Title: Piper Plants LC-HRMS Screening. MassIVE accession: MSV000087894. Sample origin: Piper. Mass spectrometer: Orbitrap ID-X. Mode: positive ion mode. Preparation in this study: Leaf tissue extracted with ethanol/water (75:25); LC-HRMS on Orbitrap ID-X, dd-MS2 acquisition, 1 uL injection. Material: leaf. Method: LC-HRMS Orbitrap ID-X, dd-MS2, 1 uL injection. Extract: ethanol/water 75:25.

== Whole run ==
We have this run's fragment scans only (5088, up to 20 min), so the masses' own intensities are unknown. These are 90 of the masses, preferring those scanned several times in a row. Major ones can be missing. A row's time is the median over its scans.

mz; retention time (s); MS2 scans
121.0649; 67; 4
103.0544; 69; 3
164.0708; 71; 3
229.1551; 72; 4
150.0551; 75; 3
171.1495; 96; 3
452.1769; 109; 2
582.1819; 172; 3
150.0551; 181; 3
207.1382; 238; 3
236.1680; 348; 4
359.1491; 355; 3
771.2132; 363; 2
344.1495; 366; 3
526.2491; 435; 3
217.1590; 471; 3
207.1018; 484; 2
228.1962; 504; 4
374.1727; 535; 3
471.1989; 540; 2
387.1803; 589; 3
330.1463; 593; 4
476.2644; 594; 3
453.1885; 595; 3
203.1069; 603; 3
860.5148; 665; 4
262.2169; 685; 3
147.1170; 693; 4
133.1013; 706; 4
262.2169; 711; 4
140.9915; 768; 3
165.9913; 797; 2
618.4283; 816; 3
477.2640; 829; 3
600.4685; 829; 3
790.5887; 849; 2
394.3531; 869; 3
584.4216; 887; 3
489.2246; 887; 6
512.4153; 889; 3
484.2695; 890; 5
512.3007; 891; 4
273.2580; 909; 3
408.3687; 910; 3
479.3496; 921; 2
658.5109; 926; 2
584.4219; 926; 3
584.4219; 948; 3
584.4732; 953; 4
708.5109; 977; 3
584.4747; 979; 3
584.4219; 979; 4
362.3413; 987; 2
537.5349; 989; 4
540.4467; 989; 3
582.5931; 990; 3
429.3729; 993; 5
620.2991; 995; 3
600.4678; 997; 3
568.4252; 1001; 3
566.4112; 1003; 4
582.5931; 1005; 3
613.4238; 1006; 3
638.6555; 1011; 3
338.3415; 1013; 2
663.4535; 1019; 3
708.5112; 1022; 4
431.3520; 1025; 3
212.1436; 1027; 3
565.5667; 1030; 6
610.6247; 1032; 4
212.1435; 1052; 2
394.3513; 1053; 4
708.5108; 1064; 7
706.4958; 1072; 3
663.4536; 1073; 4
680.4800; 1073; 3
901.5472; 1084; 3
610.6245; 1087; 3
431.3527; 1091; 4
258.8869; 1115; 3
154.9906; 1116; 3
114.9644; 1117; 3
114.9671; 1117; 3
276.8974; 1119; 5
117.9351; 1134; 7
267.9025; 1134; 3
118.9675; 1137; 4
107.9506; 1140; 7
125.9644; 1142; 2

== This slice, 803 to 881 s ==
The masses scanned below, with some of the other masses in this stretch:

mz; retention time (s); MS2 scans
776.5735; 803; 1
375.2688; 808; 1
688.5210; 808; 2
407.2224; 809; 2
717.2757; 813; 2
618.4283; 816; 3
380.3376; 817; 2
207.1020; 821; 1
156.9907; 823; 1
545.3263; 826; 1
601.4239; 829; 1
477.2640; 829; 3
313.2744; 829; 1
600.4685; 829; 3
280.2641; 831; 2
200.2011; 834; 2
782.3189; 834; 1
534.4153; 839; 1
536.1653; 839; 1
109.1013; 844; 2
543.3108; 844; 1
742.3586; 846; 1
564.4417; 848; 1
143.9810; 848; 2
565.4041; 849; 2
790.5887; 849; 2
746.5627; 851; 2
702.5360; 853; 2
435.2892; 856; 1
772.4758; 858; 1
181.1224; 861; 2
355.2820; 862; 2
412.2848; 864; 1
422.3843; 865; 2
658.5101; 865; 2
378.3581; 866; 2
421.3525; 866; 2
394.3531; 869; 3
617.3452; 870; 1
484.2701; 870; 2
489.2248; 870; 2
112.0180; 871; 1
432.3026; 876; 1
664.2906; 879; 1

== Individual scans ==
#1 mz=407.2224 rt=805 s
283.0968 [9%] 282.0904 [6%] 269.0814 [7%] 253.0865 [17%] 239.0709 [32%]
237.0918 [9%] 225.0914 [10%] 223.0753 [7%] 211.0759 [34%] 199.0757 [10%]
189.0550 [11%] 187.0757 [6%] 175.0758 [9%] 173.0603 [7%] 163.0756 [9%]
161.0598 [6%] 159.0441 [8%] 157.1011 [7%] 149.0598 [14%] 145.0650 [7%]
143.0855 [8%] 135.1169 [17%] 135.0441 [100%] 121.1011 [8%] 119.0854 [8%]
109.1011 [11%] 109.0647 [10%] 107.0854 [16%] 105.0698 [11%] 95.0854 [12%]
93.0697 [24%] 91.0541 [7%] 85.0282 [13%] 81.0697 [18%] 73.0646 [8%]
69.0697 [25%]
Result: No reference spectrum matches. No confident formula. Fragments with one fitting formula: 157.1011 C12H13+, 143.0855 C11H11+, 135.1169 C10H15+, 121.1011 C9H13+, 119.0854 C9H11+, 109.1011 C8H13+, 109.0647 C7H9O+, 107.0854 C8H11+, 105.0698 C8H9+, 95.0854 C7H11+, 93.0697 C7H9+, 91.0541 C7H7+, 85.0282 C4H5O2+, 81.0697 C6H9+, 73.0646 C4H9O+, 69.0697 C5H9+.

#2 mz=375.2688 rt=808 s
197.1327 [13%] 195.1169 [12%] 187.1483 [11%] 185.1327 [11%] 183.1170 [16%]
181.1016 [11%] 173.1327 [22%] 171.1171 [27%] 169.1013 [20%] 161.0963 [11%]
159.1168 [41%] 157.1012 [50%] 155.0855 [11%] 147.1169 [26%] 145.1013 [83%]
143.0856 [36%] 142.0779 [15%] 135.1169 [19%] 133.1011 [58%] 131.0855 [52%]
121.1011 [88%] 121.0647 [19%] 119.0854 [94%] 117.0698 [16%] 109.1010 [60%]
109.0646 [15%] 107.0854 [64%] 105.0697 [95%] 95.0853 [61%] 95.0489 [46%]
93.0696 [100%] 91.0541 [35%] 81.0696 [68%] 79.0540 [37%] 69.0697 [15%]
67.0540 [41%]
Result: Tentative composition C27H35O+. Confidence 0.74.
Peak assignments: 67.0540: C5H7+ | 69.0697: C5H9+ | 79.0540: C6H7+ | 81.0696: C6H9+ | 91.0541: C7H7+ | 93.0696: C7H9+ | 95.0489: C6H7O+ | 95.0853: C7H11+ | 105.0697: C8H9+ | 107.0854: C8H11+ | 109.0646: C7H9O+ | 109.1010: C8H13+ | 117.0698: C9H9+ | 119.0854: C9H11+ | 121.0647: C8H9O+ | 121.1011: C9H13+ | 131.0855: C10H11+ | 133.1011: C10H13+ | 135.1169: C10H15+ | 142.0779: C11H10+• | 143.0856: C11H11+ | 145.1013: C11H13+ | 147.1169: C11H15+ | 155.0855: C12H11+ | 157.1012: C12H13+ | 159.1168: C12H15+ | 161.0963: C11H13O+ | 169.1013: C13H13+ | 171.1171: C13H15+ | 173.1327: C13H17+ | 181.1016: C14H13+ | 183.1170: C14H15+ | 185.1327: C14H17+ | 187.1483: C14H19+ | 195.1169: C15H15+ | 197.1327: C15H17+

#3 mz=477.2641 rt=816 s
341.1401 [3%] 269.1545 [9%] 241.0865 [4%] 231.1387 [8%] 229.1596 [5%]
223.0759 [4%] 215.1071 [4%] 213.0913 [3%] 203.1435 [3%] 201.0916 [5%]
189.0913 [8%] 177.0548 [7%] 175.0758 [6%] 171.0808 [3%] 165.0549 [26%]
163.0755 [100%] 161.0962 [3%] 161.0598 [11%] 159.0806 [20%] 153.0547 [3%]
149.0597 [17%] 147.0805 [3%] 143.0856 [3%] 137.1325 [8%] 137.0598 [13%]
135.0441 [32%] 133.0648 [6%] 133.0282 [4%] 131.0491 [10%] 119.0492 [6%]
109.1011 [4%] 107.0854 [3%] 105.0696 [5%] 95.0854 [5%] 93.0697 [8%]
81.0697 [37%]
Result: Tentative composition C30H37O5+. Confidence 0.89.
Peak assignments: 81.0697: C6H9+ | 93.0697: C7H9+ | 95.0854: C7H11+ | 105.0696: C8H9+ | 119.0492: C8H7O+ | 131.0491: C9H7O+ | 133.0648: C9H9O+ | 135.0441: C8H7O2+ | 137.0598: C8H9O2+ | 137.1325: C10H17+ | 149.0597: C9H9O2+ | 159.0806: C11H11O+ | 161.0598: C10H9O2+ | 163.0755: C10H11O2+ | 165.0549: C9H9O3+ | 175.0758: C11H11O2+ | 177.0548: C10H9O3+ | 189.0913: C12H13O2+ | 201.0916: C13H13O2+ | 231.1387: C15H19O2+ | 241.0865: C15H13O3+

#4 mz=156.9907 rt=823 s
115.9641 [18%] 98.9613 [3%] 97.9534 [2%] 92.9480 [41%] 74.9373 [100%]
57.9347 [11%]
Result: Reads as inorganic or metal-containing ion. Confidence 0.80.

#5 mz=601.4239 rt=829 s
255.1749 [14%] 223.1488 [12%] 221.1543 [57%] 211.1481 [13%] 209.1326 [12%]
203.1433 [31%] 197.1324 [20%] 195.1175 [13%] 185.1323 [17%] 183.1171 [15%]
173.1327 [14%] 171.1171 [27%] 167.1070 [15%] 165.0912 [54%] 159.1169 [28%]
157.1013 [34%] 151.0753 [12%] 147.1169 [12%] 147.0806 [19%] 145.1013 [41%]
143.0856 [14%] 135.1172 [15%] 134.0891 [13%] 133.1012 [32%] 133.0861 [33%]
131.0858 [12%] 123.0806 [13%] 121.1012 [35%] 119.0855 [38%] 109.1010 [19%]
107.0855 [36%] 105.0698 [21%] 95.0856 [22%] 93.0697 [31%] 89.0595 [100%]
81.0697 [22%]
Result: Ion formula C40H57O4+; adduct and structure open. Confidence 1.00.
Peak assignments: 81.0697: C6H9+ | 93.0697: C7H9+ | 95.0856: C7H11+ | 105.0698: C8H9+ | 107.0855: C8H11+ | 109.1010: C8H13+ | 119.0855: C9H11+ | 121.1012: C9H13+ | 123.0806: C8H11O+ | 131.0858: C10H11+ | 133.1012: C10H13+ | 135.1172: C10H15+ | 143.0856: C11H11+ | 145.1013: C11H13+ | 147.0806: C10H11O+ | 147.1169: C11H15+ | 151.0753: C9H11O2+ | 157.1013: C12H13+ | 159.1169: C12H15+ | 165.0912: C10H13O2+ | 167.1070: C10H15O2+ | 171.1171: C13H15+ | 173.1327: C13H17+ | 183.1171: C14H15+ | 185.1323: C14H17+ | 195.1175: C15H15+ | 197.1324: C15H17+ | 203.1433: C14H19O+ | 209.1326: C16H17+ | 211.1481: C16H19+ | 221.1543: C14H21O2+ | 223.1488: C17H19+ | 255.1749: C18H23O+

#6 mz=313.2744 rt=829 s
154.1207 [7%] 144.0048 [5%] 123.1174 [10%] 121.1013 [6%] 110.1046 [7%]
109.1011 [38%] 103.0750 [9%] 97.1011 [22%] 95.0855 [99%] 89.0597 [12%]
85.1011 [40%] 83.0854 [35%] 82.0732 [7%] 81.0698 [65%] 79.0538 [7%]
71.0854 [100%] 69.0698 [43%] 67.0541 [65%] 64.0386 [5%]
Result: Ion formula C19H37O3+; adduct and structure open. Confidence 1.00. Likely class: Glycerolipids.
Peak assignments: 67.0541: C5H7+ | 69.0698: C5H9+ | 71.0854: C5H11+ | 79.0538: C6H7+ | 81.0698: C6H9+ | 83.0854: C6H11+ | 85.1011: C6H13+ | 95.0855: C7H11+ | 97.1011: C7H13+ | 103.0750: C5H11O2+ | 109.1011: C8H13+ | 121.1013: C9H13+ | 123.1174: C9H15+

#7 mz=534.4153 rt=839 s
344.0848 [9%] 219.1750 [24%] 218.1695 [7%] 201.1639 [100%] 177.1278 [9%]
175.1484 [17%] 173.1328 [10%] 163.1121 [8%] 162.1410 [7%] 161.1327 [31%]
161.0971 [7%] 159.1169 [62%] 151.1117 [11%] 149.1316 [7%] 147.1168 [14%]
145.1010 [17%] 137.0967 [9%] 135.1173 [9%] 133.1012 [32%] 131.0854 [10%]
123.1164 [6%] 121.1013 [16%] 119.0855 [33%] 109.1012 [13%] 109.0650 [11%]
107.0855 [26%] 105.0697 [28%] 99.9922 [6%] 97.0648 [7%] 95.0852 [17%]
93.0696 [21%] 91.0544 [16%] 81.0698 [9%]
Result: Tentative composition C32H56NO5+. Confidence 0.86.
Peak assignments: 81.0698: C6H9+ | 91.0544: C7H7+ | 93.0696: C7H9+ | 95.0852: C7H11+ | 97.0648: C6H9O+ | 105.0697: C8H9+ | 107.0855: C8H11+ | 109.0650: C7H9O+ | 109.1012: C8H13+ | 119.0855: C9H11+ | 121.1013: C9H13+ | 123.1164: C9H15+ | 131.0854: C10H11+ | 133.1012: C10H13+ | 135.1173: C10H15+ | 137.0967: C9H13O+ | 145.1010: C11H13+ | 147.1168: C11H15+ | 149.1316: C11H17+ | 151.1117: C10H15O+ | 159.1169: C12H15+ | 161.1327: C12H17+ | 163.1121: C11H15O+ | 173.1328: C13H17+ | 175.1484: C13H19+ | 177.1278: C12H17O+ | 201.1639: C15H21+ | 219.1750: C15H23O+

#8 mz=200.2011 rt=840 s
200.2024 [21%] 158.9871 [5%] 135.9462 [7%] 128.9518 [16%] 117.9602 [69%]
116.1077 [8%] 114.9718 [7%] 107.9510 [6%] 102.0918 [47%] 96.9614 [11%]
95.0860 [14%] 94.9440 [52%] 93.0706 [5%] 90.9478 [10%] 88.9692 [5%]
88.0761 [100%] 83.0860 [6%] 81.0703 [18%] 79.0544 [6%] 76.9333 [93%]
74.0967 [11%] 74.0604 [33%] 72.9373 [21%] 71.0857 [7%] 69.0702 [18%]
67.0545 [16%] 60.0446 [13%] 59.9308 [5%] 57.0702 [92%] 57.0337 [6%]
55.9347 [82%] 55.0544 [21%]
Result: C12H26NO+; most likely C12H25NO as [M+H]+. No structure assigned. Confidence 0.97.
Possible structures for C12H25NO [M+H]+ (probability): Dodecanamide, CCCCCCCCCCCC(N)=O 0.21 | other 0.79
Peak assignments: 55.0544: C4H7+ | 57.0337: C3H5O+ | 57.0702: C4H9+ | 60.0446: C2H6NO+ | 67.0545: C5H7+ | 69.0702: C5H9+ | 71.0857: C5H11+ | 74.0604: C3H8NO+ | 74.0967: C4H12N+ | 79.0544: C6H7+ | 81.0703: C6H9+ | 83.0860: C6H11+ | 88.0761: C4H10NO+ | 93.0706: C7H9+ | 95.0860: C7H11+ | 102.0918: C5H12NO+ loss of C7H14 | 116.1077: C6H14NO+ loss of C6H12 | 200.2024: C12H26NO+ precursor

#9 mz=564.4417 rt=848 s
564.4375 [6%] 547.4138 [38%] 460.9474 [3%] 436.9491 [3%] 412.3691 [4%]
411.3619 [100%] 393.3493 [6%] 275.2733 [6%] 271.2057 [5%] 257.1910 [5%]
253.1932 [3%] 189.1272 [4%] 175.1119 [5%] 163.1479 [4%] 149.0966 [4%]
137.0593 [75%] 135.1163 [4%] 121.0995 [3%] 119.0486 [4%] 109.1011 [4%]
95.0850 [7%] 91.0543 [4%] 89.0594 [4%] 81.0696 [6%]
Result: Tentative composition C37H58NO3+. Confidence 0.79.
Peak assignments: 81.0696: C6H9+ | 95.0850: C7H11+ | 109.1011: C8H13+ | 119.0486: C8H7O+ | 135.1163: C10H15+ | 137.0593: C8H9O2+ | 163.1479: C12H19+ | 175.1119: C12H15O+ | 189.1272: C13H17O+ | 271.2057: C19H27O+ | 275.2733: C20H35+ | 411.3619: C29H47O+ | 547.4138: C37H55O3+ loss of NH3 | 564.4375: C37H58NO3+ precursor

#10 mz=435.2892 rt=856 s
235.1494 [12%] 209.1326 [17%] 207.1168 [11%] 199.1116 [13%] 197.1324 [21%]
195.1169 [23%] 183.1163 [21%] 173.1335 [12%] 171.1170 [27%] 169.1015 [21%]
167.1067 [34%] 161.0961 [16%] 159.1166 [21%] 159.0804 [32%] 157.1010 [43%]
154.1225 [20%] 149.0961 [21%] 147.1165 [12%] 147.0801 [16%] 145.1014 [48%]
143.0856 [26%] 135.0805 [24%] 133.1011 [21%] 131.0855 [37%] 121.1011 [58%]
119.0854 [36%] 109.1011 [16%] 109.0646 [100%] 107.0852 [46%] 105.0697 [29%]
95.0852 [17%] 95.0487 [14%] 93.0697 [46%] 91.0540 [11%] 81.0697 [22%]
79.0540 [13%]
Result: Ion formula C29H39O3+; adduct and structure open. Confidence 0.93.
Peak assignments: 79.0540: C6H7+ | 81.0697: C6H9+ | 91.0540: C7H7+ | 93.0697: C7H9+ | 95.0487: C6H7O+ | 95.0852: C7H11+ | 105.0697: C8H9+ | 107.0852: C8H11+ | 109.0646: C7H9O+ | 109.1011: C8H13+ | 119.0854: C9H11+ | 121.1011: C9H13+ | 131.0855: C10H11+ | 133.1011: C10H13+ | 135.0805: C9H11O+ | 143.0856: C11H11+ | 145.1014: C11H13+ | 147.0801: C10H11O+ | 147.1165: C11H15+ | 149.0961: C10H13O+ | 157.1010: C12H13+ | 159.0804: C11H11O+ | 159.1166: C12H15+ | 161.0961: C11H13O+ | 167.1067: C10H15O2+ | 169.1015: C13H13+ | 171.1170: C13H15+ | 183.1163: C14H15+ | 195.1169: C15H15+ | 197.1324: C15H17+ | 199.1116: C14H15O+ | 207.1168: C16H15+ | 209.1326: C16H17+

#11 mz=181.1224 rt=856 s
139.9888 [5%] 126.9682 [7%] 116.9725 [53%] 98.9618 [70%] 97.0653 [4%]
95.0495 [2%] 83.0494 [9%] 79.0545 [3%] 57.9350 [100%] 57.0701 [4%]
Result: Tentative composition C11H17O2+. This spectrum alone may not be enough to confirm it. Some main peaks are unassigned, so the spectrum may be mixed.

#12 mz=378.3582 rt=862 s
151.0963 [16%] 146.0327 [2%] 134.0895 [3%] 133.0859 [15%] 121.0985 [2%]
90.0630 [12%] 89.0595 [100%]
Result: C21H48NO4+; most likely C21H44O4 as [M+NH4]+. No structure assigned. Confidence 0.98.
Possible structures for C21H44O4 [M+NH4]+ (probability): 2-[2-(2-pentadecoxyethoxy)ethoxy]ethanol, CCCCCCCCCCCCCCCOCCOCCOCCO 0.48 | other 0.52
Peak assignments: 151.0963: C6H15O4+

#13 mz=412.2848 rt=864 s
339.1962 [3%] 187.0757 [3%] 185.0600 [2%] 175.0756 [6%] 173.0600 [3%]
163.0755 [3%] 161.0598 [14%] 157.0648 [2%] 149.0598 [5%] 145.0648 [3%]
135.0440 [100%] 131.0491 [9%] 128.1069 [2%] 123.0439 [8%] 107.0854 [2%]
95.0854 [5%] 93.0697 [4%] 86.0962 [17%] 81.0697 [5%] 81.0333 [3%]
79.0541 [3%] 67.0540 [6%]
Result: [M+H]+, C26H37NO3, CC(C)CNC(=O)C=CC=CCCCCCCCCC=Cc1ccc2c(c1)OCO2, Brachystamide b [level 2] Chain, branch and double-bond positions are not determined. Compound class: Organoheterocyclic compounds / Benzodioxoles.
Peak assignments: 67.0540: C5H7+ | 79.0541: C6H7+ | 81.0333: C5H5O+ | 81.0697: C6H9+ | 86.0962: C5H12N+ | 93.0697: C7H9+ | 95.0854: C7H11+ | 107.0854: C8H11+ | 123.0439: C7H7O2+ | 128.1069: C7H14NO+ | 131.0491: C9H7O+ | 135.0440: C8H7O2+ | 145.0648: C10H9O+ | 149.0598: C9H9O2+ | 157.0648: C11H9O+ | 161.0598: C10H9O2+ | 163.0755: C10H11O2+ | 173.0600: C11H9O2+ | 175.0756: C11H11O2+ | 185.0600: C12H9O2+ | 187.0757: C12H11O2+ | 339.1962: C22H27O3+ loss of C4H11N

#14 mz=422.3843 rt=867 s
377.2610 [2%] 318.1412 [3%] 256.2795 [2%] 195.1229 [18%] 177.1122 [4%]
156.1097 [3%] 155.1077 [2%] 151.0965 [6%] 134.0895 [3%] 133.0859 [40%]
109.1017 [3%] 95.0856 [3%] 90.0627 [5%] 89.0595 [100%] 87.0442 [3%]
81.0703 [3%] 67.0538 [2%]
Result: C23H52NO5+; most likely C23H48O5 as [M+NH4]+. No structure assigned. Confidence 0.94. Likely class: Organooxygen compounds.
Possible structures for C23H48O5 [M+NH4]+ (probability): 2-[2-[2-(2-pentadecoxyethoxy)ethoxy]ethoxy]ethanol, CCCCCCCCCCCCCCCOCCOCCOCCOCCO 0.52 | other 0.48
Peak assignments: 151.0965: C6H15O4+ | 195.1229: C8H19O5+

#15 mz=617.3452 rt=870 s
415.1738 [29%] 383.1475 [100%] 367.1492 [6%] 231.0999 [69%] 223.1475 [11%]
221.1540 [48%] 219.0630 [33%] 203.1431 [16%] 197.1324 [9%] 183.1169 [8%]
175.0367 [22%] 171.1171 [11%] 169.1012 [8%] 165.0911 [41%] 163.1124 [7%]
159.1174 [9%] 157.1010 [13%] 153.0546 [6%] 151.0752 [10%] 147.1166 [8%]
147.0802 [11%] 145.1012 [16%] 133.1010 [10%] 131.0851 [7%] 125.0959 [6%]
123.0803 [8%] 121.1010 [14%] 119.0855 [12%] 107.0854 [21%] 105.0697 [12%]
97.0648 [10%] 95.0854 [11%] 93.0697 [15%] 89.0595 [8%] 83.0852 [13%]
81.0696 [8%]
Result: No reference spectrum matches. No confident formula. Fragments with one fitting formula: 171.1171 C13H15+, 169.1012 C13H13+, 165.0911 C10H13O2+, 157.1010 C12H13+, 153.0546 C8H9O3+, 151.0752 C9H11O2+, 147.1166 C11H15+, 145.1012 C11H13+, 133.1010 C10H13+, 131.0851 C10H11+, 125.0959 C8H13O+, 123.0803 C8H11O+, 121.1010 C9H13+, 119.0855 C9H11+, 107.0854 C8H11+, 105.0697 C8H9+, 97.0648 C6H9O+, 95.0854 C7H11+, 93.0697 C7H9+, 89.0595 C4H9O2+, 83.0852 C6H11+, 81.0696 C6H9+.

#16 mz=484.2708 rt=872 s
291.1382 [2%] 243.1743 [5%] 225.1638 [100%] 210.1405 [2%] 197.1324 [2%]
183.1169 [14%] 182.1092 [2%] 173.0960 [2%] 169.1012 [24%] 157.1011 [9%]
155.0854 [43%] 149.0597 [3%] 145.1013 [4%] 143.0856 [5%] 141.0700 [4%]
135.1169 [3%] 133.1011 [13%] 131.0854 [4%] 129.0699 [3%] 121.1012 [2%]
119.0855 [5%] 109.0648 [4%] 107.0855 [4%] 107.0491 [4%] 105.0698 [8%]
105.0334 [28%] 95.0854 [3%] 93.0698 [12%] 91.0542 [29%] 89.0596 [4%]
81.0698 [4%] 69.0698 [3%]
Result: C28H38NO6+; most likely C28H34O6 as [M+NH4]+. No structure assigned. Confidence 0.95.
Peak assignments: 81.0698: C6H9+ | 91.0542: C7H7+ | 93.0698: C7H9+ | 105.0334: C7H5O+ | 105.0698: C8H9+ | 119.0855: C9H11+ | 133.1011: C10H13+ | 141.0700: C11H9+ | 143.0856: C11H11+ | 145.1013: C11H13+ | 155.0854: C12H11+ | 157.1011: C12H13+ | 169.1012: C13H13+ | 183.1169: C14H15+ | 225.1638: C17H21+ | 243.1743: C17H23O+

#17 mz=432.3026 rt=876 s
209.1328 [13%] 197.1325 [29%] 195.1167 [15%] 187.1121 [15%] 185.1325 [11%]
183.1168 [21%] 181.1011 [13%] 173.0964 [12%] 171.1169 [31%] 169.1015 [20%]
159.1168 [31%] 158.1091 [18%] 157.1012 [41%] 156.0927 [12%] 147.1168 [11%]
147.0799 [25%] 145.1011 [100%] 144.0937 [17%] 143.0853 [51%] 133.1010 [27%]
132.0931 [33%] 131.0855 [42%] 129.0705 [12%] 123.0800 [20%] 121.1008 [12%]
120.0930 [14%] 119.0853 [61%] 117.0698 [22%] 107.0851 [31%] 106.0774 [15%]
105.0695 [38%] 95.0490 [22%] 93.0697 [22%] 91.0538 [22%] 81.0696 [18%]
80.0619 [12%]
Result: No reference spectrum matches. Candidate ion formulas, none certain: C26H43NO2P+ 0.11. Fragments with one fitting formula: 171.1169 C13H15+, 169.1015 C13H13+, 159.1168 C12H15+, 157.1012 C12H13+, 147.1168 C11H15+, 147.0799 C10H11O+, 145.1011 C11H13+, 143.0853 C11H11+, 133.1010 C10H13+, 131.0855 C10H11+, 123.0800 C8H11O+, 121.1008 C9H13+, 119.0853 C9H11+, 117.0698 C9H9+, 107.0851 C8H11+, 105.0695 C8H9+, 95.0490 C6H7O+, 93.0697 C7H9+, 91.0538 C7H7+, 81.0696 C6H9+. Commonly read as 91.0538 (benzyl or tropylium), though other structures fit.

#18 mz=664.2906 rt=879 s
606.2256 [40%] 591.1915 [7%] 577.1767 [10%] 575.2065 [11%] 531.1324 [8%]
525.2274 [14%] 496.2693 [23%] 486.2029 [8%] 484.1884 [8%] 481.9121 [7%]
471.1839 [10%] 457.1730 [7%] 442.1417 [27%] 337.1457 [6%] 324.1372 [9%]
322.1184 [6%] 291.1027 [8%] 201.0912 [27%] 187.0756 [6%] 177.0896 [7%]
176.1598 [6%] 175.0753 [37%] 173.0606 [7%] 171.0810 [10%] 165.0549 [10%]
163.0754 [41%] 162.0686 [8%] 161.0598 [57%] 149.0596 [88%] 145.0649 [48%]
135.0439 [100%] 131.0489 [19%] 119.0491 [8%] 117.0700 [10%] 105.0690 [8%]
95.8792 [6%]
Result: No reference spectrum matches. Candidate ion formulas, none certain: C40H42NO8+ 0.53; C32H46N3O10S+ 0.10. The first would be C40H41NO8 as [M+H]+. Under C40H42NO8+: peaks explained: 575.2065 C36H31O7+, 525.2274 C33H33O6+, 324.1372 C23H18NO+, 201.0912 C13H13O2+, 187.0756 C12H11O2+, 175.0753 C11H11O2+, 171.0810 C12H11O+, 165.0549 C9H9O3+, 163.0754 C10H11O2+, 161.0598 C10H9O2+, 149.0596 C9H9O2+, 145.0649 C10H9O+, 135.0439 C8H7O2+, 131.0489 C9H7O+, 119.0491 C8H7O+, 117.0700 C9H9+, 105.0690 C8H9+.

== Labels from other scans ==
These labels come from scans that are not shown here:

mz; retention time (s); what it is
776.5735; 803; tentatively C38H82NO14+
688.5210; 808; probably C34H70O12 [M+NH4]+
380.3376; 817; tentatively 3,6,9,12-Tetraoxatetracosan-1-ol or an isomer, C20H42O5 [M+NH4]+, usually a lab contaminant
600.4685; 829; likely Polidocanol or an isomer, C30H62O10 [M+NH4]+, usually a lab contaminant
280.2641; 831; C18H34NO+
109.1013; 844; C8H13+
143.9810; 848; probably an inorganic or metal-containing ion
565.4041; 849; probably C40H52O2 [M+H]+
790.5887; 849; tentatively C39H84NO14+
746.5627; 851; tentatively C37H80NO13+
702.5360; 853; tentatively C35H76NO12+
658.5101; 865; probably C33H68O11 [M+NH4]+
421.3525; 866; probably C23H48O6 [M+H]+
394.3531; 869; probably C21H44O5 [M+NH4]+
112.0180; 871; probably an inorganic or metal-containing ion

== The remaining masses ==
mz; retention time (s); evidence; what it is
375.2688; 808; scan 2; tentatively C27H35O+
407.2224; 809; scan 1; not assigned
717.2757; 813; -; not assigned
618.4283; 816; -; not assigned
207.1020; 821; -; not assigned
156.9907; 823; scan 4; probably an inorganic or metal-containing ion
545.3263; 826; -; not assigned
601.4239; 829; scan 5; C40H57O4+
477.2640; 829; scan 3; tentatively C30H37O5+
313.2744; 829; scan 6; C19H37O3+
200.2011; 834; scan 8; probably C12H25NO [M+H]+
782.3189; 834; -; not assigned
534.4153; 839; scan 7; tentatively C32H56NO5+
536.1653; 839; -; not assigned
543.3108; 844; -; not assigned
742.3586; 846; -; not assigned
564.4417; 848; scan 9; tentatively C37H58NO3+
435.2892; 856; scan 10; C29H39O3+
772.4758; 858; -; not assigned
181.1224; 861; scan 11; tentatively C11H17O2+ (the spectrum may be mixed)
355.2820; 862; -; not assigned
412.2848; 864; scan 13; putatively Brachystamide b or an isomer, C26H37NO3 [M+H]+
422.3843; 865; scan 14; probably C23H48O5 [M+NH4]+
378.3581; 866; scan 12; probably C21H44O4 [M+NH4]+
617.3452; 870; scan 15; not assigned
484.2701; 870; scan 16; probably C28H34O6 [M+NH4]+
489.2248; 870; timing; probably [M+Na]+ of the molecule that gives 484.2701 (C28H34O6)
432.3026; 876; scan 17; not assigned
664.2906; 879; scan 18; not assigned

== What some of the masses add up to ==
- At 870 s, 2 masses probably come from one molecule, C28H34O6: 484.2701 [M+NH4]+ and 489.2248 [M+Na]+.